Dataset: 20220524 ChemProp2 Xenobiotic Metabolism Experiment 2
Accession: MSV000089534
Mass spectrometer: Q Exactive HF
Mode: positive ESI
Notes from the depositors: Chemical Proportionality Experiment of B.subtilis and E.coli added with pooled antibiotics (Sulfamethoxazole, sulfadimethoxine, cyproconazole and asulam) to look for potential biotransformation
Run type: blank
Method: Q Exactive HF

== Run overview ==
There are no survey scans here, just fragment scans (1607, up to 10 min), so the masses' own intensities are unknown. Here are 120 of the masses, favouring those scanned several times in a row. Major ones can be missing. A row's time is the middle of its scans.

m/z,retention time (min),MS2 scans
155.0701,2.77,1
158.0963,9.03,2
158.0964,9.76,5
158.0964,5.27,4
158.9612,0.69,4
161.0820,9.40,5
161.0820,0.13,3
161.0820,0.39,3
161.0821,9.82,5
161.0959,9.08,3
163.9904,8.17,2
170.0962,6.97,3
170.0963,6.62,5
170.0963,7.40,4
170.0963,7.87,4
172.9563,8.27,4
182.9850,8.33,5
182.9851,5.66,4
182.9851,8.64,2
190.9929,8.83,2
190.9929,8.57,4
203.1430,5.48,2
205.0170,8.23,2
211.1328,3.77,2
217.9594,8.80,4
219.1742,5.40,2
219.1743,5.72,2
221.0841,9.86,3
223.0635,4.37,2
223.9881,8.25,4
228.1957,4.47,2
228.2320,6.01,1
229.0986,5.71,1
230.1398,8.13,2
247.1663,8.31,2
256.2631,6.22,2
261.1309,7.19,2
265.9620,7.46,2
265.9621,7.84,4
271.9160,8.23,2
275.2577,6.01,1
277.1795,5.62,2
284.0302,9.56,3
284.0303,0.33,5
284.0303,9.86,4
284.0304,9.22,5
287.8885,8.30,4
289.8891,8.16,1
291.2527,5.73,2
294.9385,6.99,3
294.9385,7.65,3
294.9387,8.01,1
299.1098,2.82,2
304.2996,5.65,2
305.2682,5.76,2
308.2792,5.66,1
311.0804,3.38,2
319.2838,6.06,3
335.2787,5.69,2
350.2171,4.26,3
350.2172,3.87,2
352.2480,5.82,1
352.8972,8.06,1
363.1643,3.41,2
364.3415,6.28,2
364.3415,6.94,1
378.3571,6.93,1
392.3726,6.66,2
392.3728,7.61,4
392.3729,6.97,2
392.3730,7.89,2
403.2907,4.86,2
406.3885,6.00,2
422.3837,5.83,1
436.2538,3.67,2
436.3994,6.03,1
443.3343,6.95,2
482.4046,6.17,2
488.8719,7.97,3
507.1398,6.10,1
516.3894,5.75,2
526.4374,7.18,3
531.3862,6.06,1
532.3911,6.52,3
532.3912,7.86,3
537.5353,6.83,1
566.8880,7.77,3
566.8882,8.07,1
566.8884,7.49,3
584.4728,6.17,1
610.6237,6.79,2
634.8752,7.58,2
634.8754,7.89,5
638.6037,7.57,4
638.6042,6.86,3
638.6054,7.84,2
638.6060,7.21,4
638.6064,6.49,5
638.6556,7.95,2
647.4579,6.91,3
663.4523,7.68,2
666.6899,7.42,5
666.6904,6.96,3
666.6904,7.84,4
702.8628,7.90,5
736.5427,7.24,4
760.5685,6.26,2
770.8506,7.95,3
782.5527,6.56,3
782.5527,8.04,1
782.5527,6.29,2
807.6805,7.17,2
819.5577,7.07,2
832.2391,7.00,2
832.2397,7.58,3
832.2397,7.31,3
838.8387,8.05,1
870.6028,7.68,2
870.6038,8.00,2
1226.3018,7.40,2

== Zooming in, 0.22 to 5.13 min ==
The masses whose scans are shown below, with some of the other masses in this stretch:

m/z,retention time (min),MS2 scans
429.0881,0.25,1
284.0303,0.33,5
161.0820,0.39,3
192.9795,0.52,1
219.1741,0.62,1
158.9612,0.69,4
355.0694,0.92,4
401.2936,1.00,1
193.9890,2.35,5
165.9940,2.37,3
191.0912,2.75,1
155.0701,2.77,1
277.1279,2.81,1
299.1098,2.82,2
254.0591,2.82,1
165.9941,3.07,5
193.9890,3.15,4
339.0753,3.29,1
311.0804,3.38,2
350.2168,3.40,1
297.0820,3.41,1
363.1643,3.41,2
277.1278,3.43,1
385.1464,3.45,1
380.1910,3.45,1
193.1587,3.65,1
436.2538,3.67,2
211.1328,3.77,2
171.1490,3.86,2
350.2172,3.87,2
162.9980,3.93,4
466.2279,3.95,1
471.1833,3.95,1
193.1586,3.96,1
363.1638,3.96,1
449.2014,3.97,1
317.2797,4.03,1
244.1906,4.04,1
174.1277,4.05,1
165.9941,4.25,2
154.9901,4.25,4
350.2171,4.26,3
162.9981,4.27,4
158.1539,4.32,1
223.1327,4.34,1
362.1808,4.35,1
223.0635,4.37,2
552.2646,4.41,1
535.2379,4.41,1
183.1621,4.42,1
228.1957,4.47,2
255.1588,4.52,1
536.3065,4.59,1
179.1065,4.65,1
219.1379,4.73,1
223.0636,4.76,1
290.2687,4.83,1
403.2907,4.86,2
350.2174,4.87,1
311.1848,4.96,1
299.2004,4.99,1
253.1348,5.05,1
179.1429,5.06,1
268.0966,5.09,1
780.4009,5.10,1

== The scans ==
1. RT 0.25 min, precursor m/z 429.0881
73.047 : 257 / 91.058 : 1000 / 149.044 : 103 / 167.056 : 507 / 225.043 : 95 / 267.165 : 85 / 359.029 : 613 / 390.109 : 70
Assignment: Likely siloxane background ion. Estimated probability 0.95.

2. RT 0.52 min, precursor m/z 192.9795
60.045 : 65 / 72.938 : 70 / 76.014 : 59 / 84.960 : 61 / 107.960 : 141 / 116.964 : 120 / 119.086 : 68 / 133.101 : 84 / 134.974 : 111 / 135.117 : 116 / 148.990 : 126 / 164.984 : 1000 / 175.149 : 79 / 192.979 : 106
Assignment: Likely inorganic or metal-containing ion. Estimated probability 0.80.

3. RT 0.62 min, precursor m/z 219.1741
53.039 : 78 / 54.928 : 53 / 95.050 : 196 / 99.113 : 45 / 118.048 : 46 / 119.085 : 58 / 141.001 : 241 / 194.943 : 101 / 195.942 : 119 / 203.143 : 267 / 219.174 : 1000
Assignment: C15H23O+; most likely C15H22O as [M+H]+. No structure assigned.

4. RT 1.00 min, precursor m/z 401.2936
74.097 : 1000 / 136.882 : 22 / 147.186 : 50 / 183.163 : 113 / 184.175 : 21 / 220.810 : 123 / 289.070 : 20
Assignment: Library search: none. Ranked ion formulas (unconfirmed): C28H37N2+, score 0.10. Fragments with one fitting formula: 74.097 C4H12N+.

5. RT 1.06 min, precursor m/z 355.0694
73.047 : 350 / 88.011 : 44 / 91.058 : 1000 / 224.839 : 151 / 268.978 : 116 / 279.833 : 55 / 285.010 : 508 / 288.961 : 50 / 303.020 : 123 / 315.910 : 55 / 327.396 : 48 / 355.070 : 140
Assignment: Likely siloxane background ion. Estimated probability 0.95.

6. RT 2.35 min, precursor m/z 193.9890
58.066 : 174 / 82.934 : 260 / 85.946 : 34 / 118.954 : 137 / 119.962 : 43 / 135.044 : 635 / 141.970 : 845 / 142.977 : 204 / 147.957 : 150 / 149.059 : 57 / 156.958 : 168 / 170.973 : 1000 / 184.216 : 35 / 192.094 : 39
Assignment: Likely inorganic or metal-containing ion. Estimated probability 0.80.

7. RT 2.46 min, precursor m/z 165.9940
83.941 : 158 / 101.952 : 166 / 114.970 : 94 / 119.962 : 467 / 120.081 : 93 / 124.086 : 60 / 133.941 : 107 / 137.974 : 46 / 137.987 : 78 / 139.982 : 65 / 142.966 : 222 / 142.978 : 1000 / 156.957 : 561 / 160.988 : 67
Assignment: Likely inorganic or metal-containing ion. Estimated probability 0.80.

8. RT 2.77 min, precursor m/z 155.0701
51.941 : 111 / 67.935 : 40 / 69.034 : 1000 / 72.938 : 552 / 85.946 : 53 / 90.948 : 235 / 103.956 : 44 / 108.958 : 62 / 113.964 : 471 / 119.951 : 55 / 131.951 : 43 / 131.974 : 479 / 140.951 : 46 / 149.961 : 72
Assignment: Ion formula probably C8H11O3+. This spectrum alone may not be enough to confirm it. Some main peaks are unassigned, so the spectrum may be mixed.

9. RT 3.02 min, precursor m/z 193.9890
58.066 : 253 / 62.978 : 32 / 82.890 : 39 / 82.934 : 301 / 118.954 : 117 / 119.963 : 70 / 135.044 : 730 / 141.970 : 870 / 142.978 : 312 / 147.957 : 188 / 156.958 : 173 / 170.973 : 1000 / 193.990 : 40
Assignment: Likely inorganic or metal-containing ion. Estimated probability 0.80.

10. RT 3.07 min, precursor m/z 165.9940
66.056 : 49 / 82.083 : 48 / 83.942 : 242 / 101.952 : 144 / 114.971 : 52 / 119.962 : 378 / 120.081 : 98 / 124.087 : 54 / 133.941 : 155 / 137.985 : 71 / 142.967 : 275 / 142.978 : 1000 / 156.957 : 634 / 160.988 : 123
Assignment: Likely inorganic or metal-containing ion. Estimated probability 0.80.

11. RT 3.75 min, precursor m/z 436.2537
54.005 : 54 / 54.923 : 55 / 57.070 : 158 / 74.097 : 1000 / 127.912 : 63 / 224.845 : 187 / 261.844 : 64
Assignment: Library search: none. Ranked ion formulas (unconfirmed): C20H38NO9+, score 0.42. Fragments with one fitting formula: 74.097 C4H12N+, 57.070 C4H9+.

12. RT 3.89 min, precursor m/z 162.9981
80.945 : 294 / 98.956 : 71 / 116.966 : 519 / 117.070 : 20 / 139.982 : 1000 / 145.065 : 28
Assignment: Likely inorganic or metal-containing ion. Estimated probability 0.80.

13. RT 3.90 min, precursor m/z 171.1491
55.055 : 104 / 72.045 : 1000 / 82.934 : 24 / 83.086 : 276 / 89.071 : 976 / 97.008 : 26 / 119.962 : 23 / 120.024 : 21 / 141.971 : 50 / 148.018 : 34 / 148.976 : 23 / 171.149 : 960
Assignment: C9H19N2O+; most likely C9H18N2O as [M+H]+. No structure assigned. Estimated probability 0.90.
Peak assignments:
171.149 C9H19N2O+ (precursor)
89.071 C3H9N2O+ loss of C6H10
83.086 C6H11+ loss of C3H8N2O
72.045 C3H6NO+ loss of C6H13N
55.055 C4H7+
Ranked candidates for C9H18N2O [M+H]+:
3-Cyclohexyl-1,1-dimethylurea, CN(C)C(=O)NC1CCCCC1 0.28
other 0.72

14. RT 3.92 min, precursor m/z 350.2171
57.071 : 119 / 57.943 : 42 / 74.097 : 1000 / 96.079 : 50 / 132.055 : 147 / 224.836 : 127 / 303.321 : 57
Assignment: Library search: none. No formula scored well. Fragments with one fitting formula: 132.055 C7H6N3+, 74.097 C4H12N+.

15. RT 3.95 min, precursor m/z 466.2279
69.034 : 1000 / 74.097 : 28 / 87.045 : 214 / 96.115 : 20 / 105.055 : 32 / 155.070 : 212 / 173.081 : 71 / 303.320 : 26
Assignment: [M+NH4]+ of C20H32O11; best candidate, uncertain: CC(O)CC(=O)OC(C)CC(=O)OC(C)CC(=O)OC(C)CC(=O)OC(C)CC(=O)O. Estimated probability 0.67. Class: Carboxylic acids and derivatives.
Peak assignments:
173.081 C8H13O4+
155.070 C8H11O3+
87.045 C4H7O2+
69.034 C4H5O+
Ranked candidates for C20H32O11 [M+NH4]+:
CC(O)CC(=O)OC(C)CC(=O)OC(C)CC(=O)OC(C)CC(=O)OC(C)CC(=O)O 0.67
other 0.33

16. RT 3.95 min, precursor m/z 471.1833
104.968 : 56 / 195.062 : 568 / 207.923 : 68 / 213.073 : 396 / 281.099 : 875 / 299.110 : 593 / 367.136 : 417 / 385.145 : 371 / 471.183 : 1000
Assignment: Comes out with scan 15, and the two masses fit one molecule, C20H32O11, as [M+NH4]+ there and [M+Na]+ here. [M+Na]+ of C20H32O11, probably CC(O)CC(=O)OC(C)CC(=O)OC(C)CC(=O)OC(C)CC(=O)OC(C)CC(=O)O. Estimated probability 0.78. Class: Carboxylic acids and derivatives.
Peak assignments:
471.183 C20H32NaO11+ (precursor)
367.136 C16H24NaO8+
299.110 C12H20NaO7+
281.099 C12H18NaO6+
213.073 C8H14NaO5+
195.062 C8H12NaO4+
Ranked candidates for C20H32O11 [M+Na]+:
CC(O)CC(=O)OC(C)CC(=O)OC(C)CC(=O)OC(C)CC(=O)OC(C)CC(=O)O 0.78
other 0.22

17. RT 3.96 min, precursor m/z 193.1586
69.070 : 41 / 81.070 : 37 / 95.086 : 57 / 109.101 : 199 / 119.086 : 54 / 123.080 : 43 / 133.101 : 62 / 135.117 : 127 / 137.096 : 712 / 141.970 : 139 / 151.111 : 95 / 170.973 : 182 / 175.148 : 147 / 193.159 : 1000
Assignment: C13H21O+; most likely C13H20O as [M+H]+. No structure assigned. Estimated probability 0.79.
Peak assignments:
193.159 C13H21O+ (precursor)
175.148 C13H19+ loss of H2O
151.111 C10H15O+ loss of C3H6
137.096 C9H13O+ loss of C4H8
135.117 C10H15+ loss of C3H6O
133.101 C10H13+ loss of C3H8O
123.080 C8H11O+ loss of C5H10
119.086 C9H11+ loss of C4H10O
109.101 C8H13+ loss of C5H8O
95.086 C7H11+ loss of C6H10O
81.070 C6H9+
69.070 C5H9+
Ranked candidates for C13H20O [M+H]+:
Ionone, CC(=O)C=CC1C(C)=CCCC1(C)C 0.42
3,5,5-trimethyl-6-(2-methylprop-1-enyl)cyclohex-3-en-1-one, CC(C)=CC1C(=O)CC(C)=CC1(C)C 0.04
other 0.54

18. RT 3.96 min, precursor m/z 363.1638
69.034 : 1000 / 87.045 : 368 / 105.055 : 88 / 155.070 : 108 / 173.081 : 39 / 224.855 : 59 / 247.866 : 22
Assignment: Tentatively CC(O)CC(=O)OC(C)CC(=O)OC(C)CC(=O)OC(C)CC(=O)O or a related isomer (C16H26O9, [M+H]+). Estimated probability 0.52. Class: Carboxylic acids and derivatives.
Peak assignments:
155.070 C8H11O3+
105.055 C4H9O3+
87.045 C4H7O2+
69.034 C4H5O+
Ranked candidates for C16H26O9 [M+H]+:
CC(O)CC(=O)OC(C)CC(=O)OC(C)CC(=O)OC(C)CC(=O)O 0.41
other 0.59

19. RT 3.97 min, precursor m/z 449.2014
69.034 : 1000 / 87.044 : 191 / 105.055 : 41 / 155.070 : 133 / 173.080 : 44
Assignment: Comes out with scan 16, and together they fit one molecule, C20H32O11, as [M+Na]+ there and [M+H]+ here. [M+H]+ of C20H32O11, probably CC(O)CC(=O)OC(C)CC(=O)OC(C)CC(=O)OC(C)CC(=O)OC(C)CC(=O)O. Estimated probability 0.77. Class: Carboxylic acids and derivatives.
Peak assignments:
173.080 C8H13O4+
155.070 C8H11O3+
105.055 C4H9O3+
87.044 C4H7O2+
69.034 C4H5O+
Ranked candidates for C20H32O11 [M+H]+:
CC(O)CC(=O)OC(C)CC(=O)OC(C)CC(=O)OC(C)CC(=O)OC(C)CC(=O)O 0.77
other 0.23

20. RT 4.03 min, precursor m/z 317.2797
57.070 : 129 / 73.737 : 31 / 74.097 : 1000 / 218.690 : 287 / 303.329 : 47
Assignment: Ion formula probably C17H37N2O3+. Estimated probability 0.55.
Peak assignments:
74.097 C4H12N+
57.070 C4H9+

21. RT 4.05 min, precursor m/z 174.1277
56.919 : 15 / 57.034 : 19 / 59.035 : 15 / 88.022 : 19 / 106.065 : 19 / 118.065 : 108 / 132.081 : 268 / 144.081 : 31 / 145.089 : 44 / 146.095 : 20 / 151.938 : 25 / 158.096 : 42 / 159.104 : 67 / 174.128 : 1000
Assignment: [M+H]+ of C12H15N, probably 2,2,4-Trimethyl-1,2-dihydroquinoline, CC1=CC(C)(C)Nc2ccccc21. Estimated probability 0.86. Class: Quinolines and derivatives.
Peak assignments:
174.128 C12H16N+ (precursor)
159.104 C11H13N+•
158.096 C11H12N+ loss of CH4
145.089 C10H11N+•
144.081 C10H10N+ loss of C2H6
132.081 C9H10N+ loss of C3H6
118.065 C8H8N+ loss of C4H8
106.065 C7H8N+ loss of C5H8
Ranked candidates for C12H15N [M+H]+:
2,2,4-Trimethyl-1,2-dihydroquinoline, CC1=CC(C)(C)Nc2ccccc21 0.86
other 0.14

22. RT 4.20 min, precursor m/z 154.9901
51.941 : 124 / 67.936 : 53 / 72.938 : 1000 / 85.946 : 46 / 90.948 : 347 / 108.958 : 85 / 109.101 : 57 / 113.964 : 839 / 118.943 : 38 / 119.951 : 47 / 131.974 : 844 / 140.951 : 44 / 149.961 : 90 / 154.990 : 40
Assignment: Likely inorganic or metal-containing ion. Estimated probability 0.80.

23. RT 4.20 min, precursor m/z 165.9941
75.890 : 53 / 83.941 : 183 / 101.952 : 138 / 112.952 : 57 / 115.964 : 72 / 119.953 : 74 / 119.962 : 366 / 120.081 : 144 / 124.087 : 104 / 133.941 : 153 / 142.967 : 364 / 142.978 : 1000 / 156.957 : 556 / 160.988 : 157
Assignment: Likely inorganic or metal-containing ion. Estimated probability 0.80.

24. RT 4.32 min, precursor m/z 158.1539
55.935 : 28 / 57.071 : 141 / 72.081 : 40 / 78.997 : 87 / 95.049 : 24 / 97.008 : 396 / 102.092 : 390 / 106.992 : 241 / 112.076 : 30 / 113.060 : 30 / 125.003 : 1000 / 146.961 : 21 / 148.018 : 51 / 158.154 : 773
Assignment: C9H20NO+; most likely C9H19NO as [M+H]+. No structure assigned.

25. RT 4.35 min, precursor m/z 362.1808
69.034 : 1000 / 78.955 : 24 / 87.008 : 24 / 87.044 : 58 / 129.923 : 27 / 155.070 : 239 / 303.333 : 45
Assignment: C16H28NO8+; most likely C16H24O8 as [M+NH4]+. No structure assigned. Estimated probability 0.97.
Peak assignments:
155.070 C8H11O3+
87.044 C4H7O2+
69.034 C4H5O+
Ranked candidates for C16H24O8 [M+NH4]+:
CC1CC(=O)OC(C)CC(=O)OC(C)CC(=O)OC(C)CC(=O)O1 0.48
CC=CC(=O)OC(C)CC(=O)OC(C)CC(=O)OC(C)CC(=O)O (in silico) 0.03
other 0.49

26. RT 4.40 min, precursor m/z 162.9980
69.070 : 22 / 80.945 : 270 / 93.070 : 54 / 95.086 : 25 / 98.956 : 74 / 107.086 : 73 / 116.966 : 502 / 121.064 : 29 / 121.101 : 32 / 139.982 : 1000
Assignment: Likely inorganic or metal-containing ion. Estimated probability 0.80.

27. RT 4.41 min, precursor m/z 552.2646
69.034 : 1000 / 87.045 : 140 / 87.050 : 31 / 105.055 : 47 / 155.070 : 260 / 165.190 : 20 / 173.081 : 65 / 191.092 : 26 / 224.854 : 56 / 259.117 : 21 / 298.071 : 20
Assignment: [M+NH4]+ of C24H38O13, probably CC(O)CC(=O)OC(C)CC(=O)OC(C)CC(=O)OC(C)CC(=O)OC(C)CC(=O)OC(C)CC(=O)O. Estimated probability 0.78. Class: Carboxylic acids and derivatives.
Peak assignments:
173.081 C8H13O4+
155.070 C8H11O3+
105.055 C4H9O3+
87.045 C4H7O2+
69.034 C4H5O+
Ranked candidates for C24H38O13 [M+NH4]+:
CC(O)CC(=O)OC(C)CC(=O)OC(C)CC(=O)OC(C)CC(=O)OC(C)CC(=O)OC(C)CC(=O)O 0.78
other 0.22

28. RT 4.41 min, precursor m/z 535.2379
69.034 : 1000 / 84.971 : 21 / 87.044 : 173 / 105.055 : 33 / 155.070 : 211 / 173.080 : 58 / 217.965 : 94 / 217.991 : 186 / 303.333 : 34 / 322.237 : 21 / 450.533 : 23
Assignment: Comes out with scan 27, and together they fit one molecule, C24H38O13, as [M+NH4]+ there and [M+H]+ here. [M+H]+ of C24H38O13, probably CC(O)CC(=O)OC(C)CC(=O)OC(C)CC(=O)OC(C)CC(=O)OC(C)CC(=O)OC(C)CC(=O)O. Estimated probability 0.72.
Peak assignments:
173.080 C8H13O4+
155.070 C8H11O3+
87.044 C4H7O2+
69.034 C4H5O+
Ranked candidates for C24H38O13 [M+H]+:
CC(O)CC(=O)OC(C)CC(=O)OC(C)CC(=O)OC(C)CC(=O)OC(C)CC(=O)OC(C)CC(=O)O 0.72
other 0.28

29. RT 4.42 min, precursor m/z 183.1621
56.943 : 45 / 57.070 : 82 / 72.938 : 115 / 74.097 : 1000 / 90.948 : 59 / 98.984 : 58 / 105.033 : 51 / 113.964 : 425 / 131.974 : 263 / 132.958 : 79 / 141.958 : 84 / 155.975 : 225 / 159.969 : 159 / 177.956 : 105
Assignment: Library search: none. No formula scored well. Fragments with one fitting formula: 74.097 C4H12N+.

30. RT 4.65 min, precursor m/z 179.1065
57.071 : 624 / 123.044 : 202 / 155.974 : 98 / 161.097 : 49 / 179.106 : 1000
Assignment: C11H15O2+; most likely C11H14O2 as [M+H]+. No structure assigned. Estimated probability 0.98.
Peak assignments:
179.106 C11H15O2+ (precursor)
161.097 C11H13O+ loss of H2O
123.044 C7H7O2+ loss of C4H8
57.071 C4H9+
Ranked candidates for C11H14O2 [M+H]+:
4-tert-Butylbenzoic acid, CC(C)(C)c1ccc(C(=O)O)cc1 0.32
5-tert-butyl-2-hydroxybenzaldehyde, CC(C)(C)c1ccc(O)c(C=O)c1 0.04
other 0.64

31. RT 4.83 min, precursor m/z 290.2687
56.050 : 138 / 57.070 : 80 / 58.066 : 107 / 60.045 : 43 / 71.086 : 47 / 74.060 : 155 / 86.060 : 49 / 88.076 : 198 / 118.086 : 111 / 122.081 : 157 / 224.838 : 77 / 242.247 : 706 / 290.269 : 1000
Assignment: The ion is C16H36NO3+. Estimated probability 0.99. Class: Organonitrogen compounds.
Peak assignments:
290.269 C16H36NO3+ (precursor)
242.247 C15H32NO+ loss of CH4O2
122.081 C4H12NO3+
118.086 C5H12NO2+
88.076 C4H10NO+
86.060 C4H8NO+
74.060 C3H8NO+
71.086 C5H11+
60.045 C2H6NO+
58.066 C3H8N+
57.070 C4H9+
56.050 C3H6N+

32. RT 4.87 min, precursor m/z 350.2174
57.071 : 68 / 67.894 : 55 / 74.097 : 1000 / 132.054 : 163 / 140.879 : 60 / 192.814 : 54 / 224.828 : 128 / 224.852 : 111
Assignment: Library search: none. Ranked ion formulas (unconfirmed): C16H32NO7+, score 0.22. Fragments with one fitting formula: 74.097 C4H12N+.

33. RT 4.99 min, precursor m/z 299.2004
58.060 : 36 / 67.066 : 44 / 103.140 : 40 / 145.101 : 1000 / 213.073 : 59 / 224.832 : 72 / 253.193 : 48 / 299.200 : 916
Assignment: Ion formula probably C20H27O2+. Estimated probability 0.85.
Peak assignments:
299.200 C20H27O2+ (precursor)
145.101 C11H13+

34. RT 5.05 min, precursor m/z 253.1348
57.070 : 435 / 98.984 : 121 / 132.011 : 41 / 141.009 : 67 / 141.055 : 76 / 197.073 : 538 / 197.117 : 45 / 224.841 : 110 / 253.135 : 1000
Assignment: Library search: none. Ranked ion formulas (unconfirmed): C14H22O2P+, score 0.63. The first would be C14H21O2P as [M+H]+. Assuming C14H22O2P+: peaks explained: 197.073 C10H14O2P+, 141.009 C6H6O2P+. Neutral losses: C4H8 to 197.073.

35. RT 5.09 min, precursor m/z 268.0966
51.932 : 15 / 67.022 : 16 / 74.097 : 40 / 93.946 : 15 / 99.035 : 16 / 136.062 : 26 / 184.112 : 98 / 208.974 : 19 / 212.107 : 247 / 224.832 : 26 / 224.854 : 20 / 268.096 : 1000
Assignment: Ion formula probably C16H14NO3+. Possibly formed in the source. Estimated probability 0.59.
Peak assignments:
268.096 C16H14NO3+ (precursor)
212.107 C14H14NO+ loss of C2O2
184.112 C13H14N+ loss of C3O3

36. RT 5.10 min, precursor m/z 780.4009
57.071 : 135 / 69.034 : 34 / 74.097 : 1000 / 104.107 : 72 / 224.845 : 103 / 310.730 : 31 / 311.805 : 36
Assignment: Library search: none. No formula scored well. Fragments with one fitting formula: 104.107 C5H14NO+, 74.097 C4H12N+.

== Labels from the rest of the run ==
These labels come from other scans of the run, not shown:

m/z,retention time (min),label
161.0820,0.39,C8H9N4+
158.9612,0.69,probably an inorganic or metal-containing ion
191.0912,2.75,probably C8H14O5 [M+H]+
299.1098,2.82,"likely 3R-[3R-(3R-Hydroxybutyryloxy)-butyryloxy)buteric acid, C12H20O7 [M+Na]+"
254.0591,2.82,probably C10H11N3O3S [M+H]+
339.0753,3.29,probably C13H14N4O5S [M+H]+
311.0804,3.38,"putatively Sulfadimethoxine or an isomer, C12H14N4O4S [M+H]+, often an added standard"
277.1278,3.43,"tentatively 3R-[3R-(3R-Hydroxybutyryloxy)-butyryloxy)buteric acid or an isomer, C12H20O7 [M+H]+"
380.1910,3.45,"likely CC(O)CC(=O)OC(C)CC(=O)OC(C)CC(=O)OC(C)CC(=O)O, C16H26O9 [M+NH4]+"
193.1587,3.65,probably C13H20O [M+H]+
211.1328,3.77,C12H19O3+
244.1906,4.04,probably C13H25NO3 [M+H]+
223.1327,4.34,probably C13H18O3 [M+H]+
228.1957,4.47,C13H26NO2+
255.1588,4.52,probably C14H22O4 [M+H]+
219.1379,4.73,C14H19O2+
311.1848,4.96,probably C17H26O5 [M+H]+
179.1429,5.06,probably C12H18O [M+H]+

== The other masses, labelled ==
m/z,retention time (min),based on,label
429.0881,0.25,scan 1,probably a siloxane background ion
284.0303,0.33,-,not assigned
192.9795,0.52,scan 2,probably an inorganic or metal-containing ion
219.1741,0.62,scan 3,probably C15H22O [M+H]+
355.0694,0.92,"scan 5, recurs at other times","probably a siloxane background ion (perhaps background, or a peak's tail)"
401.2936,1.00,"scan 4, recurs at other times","not assigned (perhaps background, or a peak's tail)"
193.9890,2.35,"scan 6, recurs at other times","probably an inorganic or metal-containing ion (perhaps background, or a peak's tail)"
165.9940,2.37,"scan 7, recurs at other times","probably an inorganic or metal-containing ion (perhaps background, or a peak's tail)"
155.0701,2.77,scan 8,tentatively C8H11O3+ (the spectrum may be mixed)
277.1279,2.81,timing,probably [M+H]+ of the molecule that gives 299.1098 (C12H20O7)
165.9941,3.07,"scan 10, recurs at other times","probably an inorganic or metal-containing ion (perhaps background, or a peak's tail)"
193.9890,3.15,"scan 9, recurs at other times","probably an inorganic or metal-containing ion (perhaps background, or a peak's tail)"
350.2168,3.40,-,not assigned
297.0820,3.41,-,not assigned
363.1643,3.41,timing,probably [M+H]+ of the molecule that gives 380.1910 (C16H26O9)
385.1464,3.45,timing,probably [M+Na]+ of the molecule that gives 380.1910 (C16H26O9)
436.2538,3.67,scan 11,not assigned
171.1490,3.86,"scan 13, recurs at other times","probably C9H18N2O [M+H]+ (perhaps background, or a peak's tail)"
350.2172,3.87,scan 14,not assigned
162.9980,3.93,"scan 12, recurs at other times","probably an inorganic or metal-containing ion (perhaps background, or a peak's tail)"
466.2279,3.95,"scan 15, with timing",probably [M+NH4]+ of the molecule that gives 449.2014 (C20H32O11)
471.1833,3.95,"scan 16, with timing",probably [M+Na]+ of the molecule that gives 449.2014 (C20H32O11)
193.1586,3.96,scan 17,probably C13H20O [M+H]+
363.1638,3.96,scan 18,"tentatively CC(O)CC(=O)OC(C)CC(=O)OC(C)CC(=O)OC(C)CC(=O)O or an isomer, C16H26O9 [M+H]+"
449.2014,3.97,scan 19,"likely CC(O)CC(=O)OC(C)CC(=O)OC(C)CC(=O)OC(C)CC(=O)OC(C)CC(=O)O, C20H32O11 [M+H]+"
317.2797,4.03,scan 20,tentatively C17H37N2O3+
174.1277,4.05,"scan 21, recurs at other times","likely 2,2,4-Trimethyl-1,2-dihydroquinoline, C12H15N [M+H]+, usually a lab contaminant (perhaps background, or a peak's tail)"
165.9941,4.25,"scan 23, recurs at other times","probably an inorganic or metal-containing ion (perhaps background, or a peak's tail)"
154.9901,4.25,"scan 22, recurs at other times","probably an inorganic or metal-containing ion (perhaps background, or a peak's tail)"
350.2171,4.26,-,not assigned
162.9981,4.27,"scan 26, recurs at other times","probably an inorganic or metal-containing ion (perhaps background, or a peak's tail)"
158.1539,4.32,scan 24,probably C9H19NO [M+H]+
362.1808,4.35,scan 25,probably C16H24O8 [M+NH4]+
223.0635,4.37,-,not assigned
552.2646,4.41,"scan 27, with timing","probably [M+NH4]+ of the molecule that gives 535.2379 (C24H38O13), usually a lab contaminant"
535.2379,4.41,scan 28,"likely CC(O)CC(=O)OC(C)CC(=O)OC(C)CC(=O)OC(C)CC(=O)OC(C)CC(=O)OC(C)CC(=O)O, C24H38O13 [M+H]+, usually a lab contaminant"
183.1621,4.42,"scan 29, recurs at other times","not assigned (perhaps background, or a peak's tail)"
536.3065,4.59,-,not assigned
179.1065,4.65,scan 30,probably C11H14O2 [M+H]+
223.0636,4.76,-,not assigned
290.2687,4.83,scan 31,C16H36NO3+
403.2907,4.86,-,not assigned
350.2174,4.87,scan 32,not assigned
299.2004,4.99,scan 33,tentatively C20H27O2+
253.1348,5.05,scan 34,not assigned
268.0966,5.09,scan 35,tentatively C16H14NO3+
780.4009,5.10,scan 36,not assigned

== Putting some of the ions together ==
- At 2.82 min, 2 masses probably come from one molecule, likely 3R-[3R-(3R-Hydroxybutyryloxy)-butyryloxy)buteric acid (C12H20O7): 299.1098 [M+Na]+ and 277.1279 [M+H]+.
- At 3.45 min, 3 masses probably come from one molecule, likely CC(O)CC(=O)OC(C)CC(=O)OC(C)CC(=O)OC(C)CC(=O)O (C16H26O9): 380.1910 [M+NH4]+, 363.1643 [M+H]+ and 385.1464 [M+Na]+.
- At 3.97 min, 3 masses probably come from one molecule, likely CC(O)CC(=O)OC(C)CC(=O)OC(C)CC(=O)OC(C)CC(=O)OC(C)CC(=O)O (C20H32O11): 449.2014 [M+H]+, 471.1833 [M+Na]+ and 466.2279 [M+NH4]+.
- At 4.41 min, 2 masses probably come from one molecule, likely CC(O)CC(=O)OC(C)CC(=O)OC(C)CC(=O)OC(C)CC(=O)OC(C)CC(=O)OC(C)CC(=O)O (C24H38O13), usually a lab contaminant: 535.2379 [M+H]+ and 552.2646 [M+NH4]+.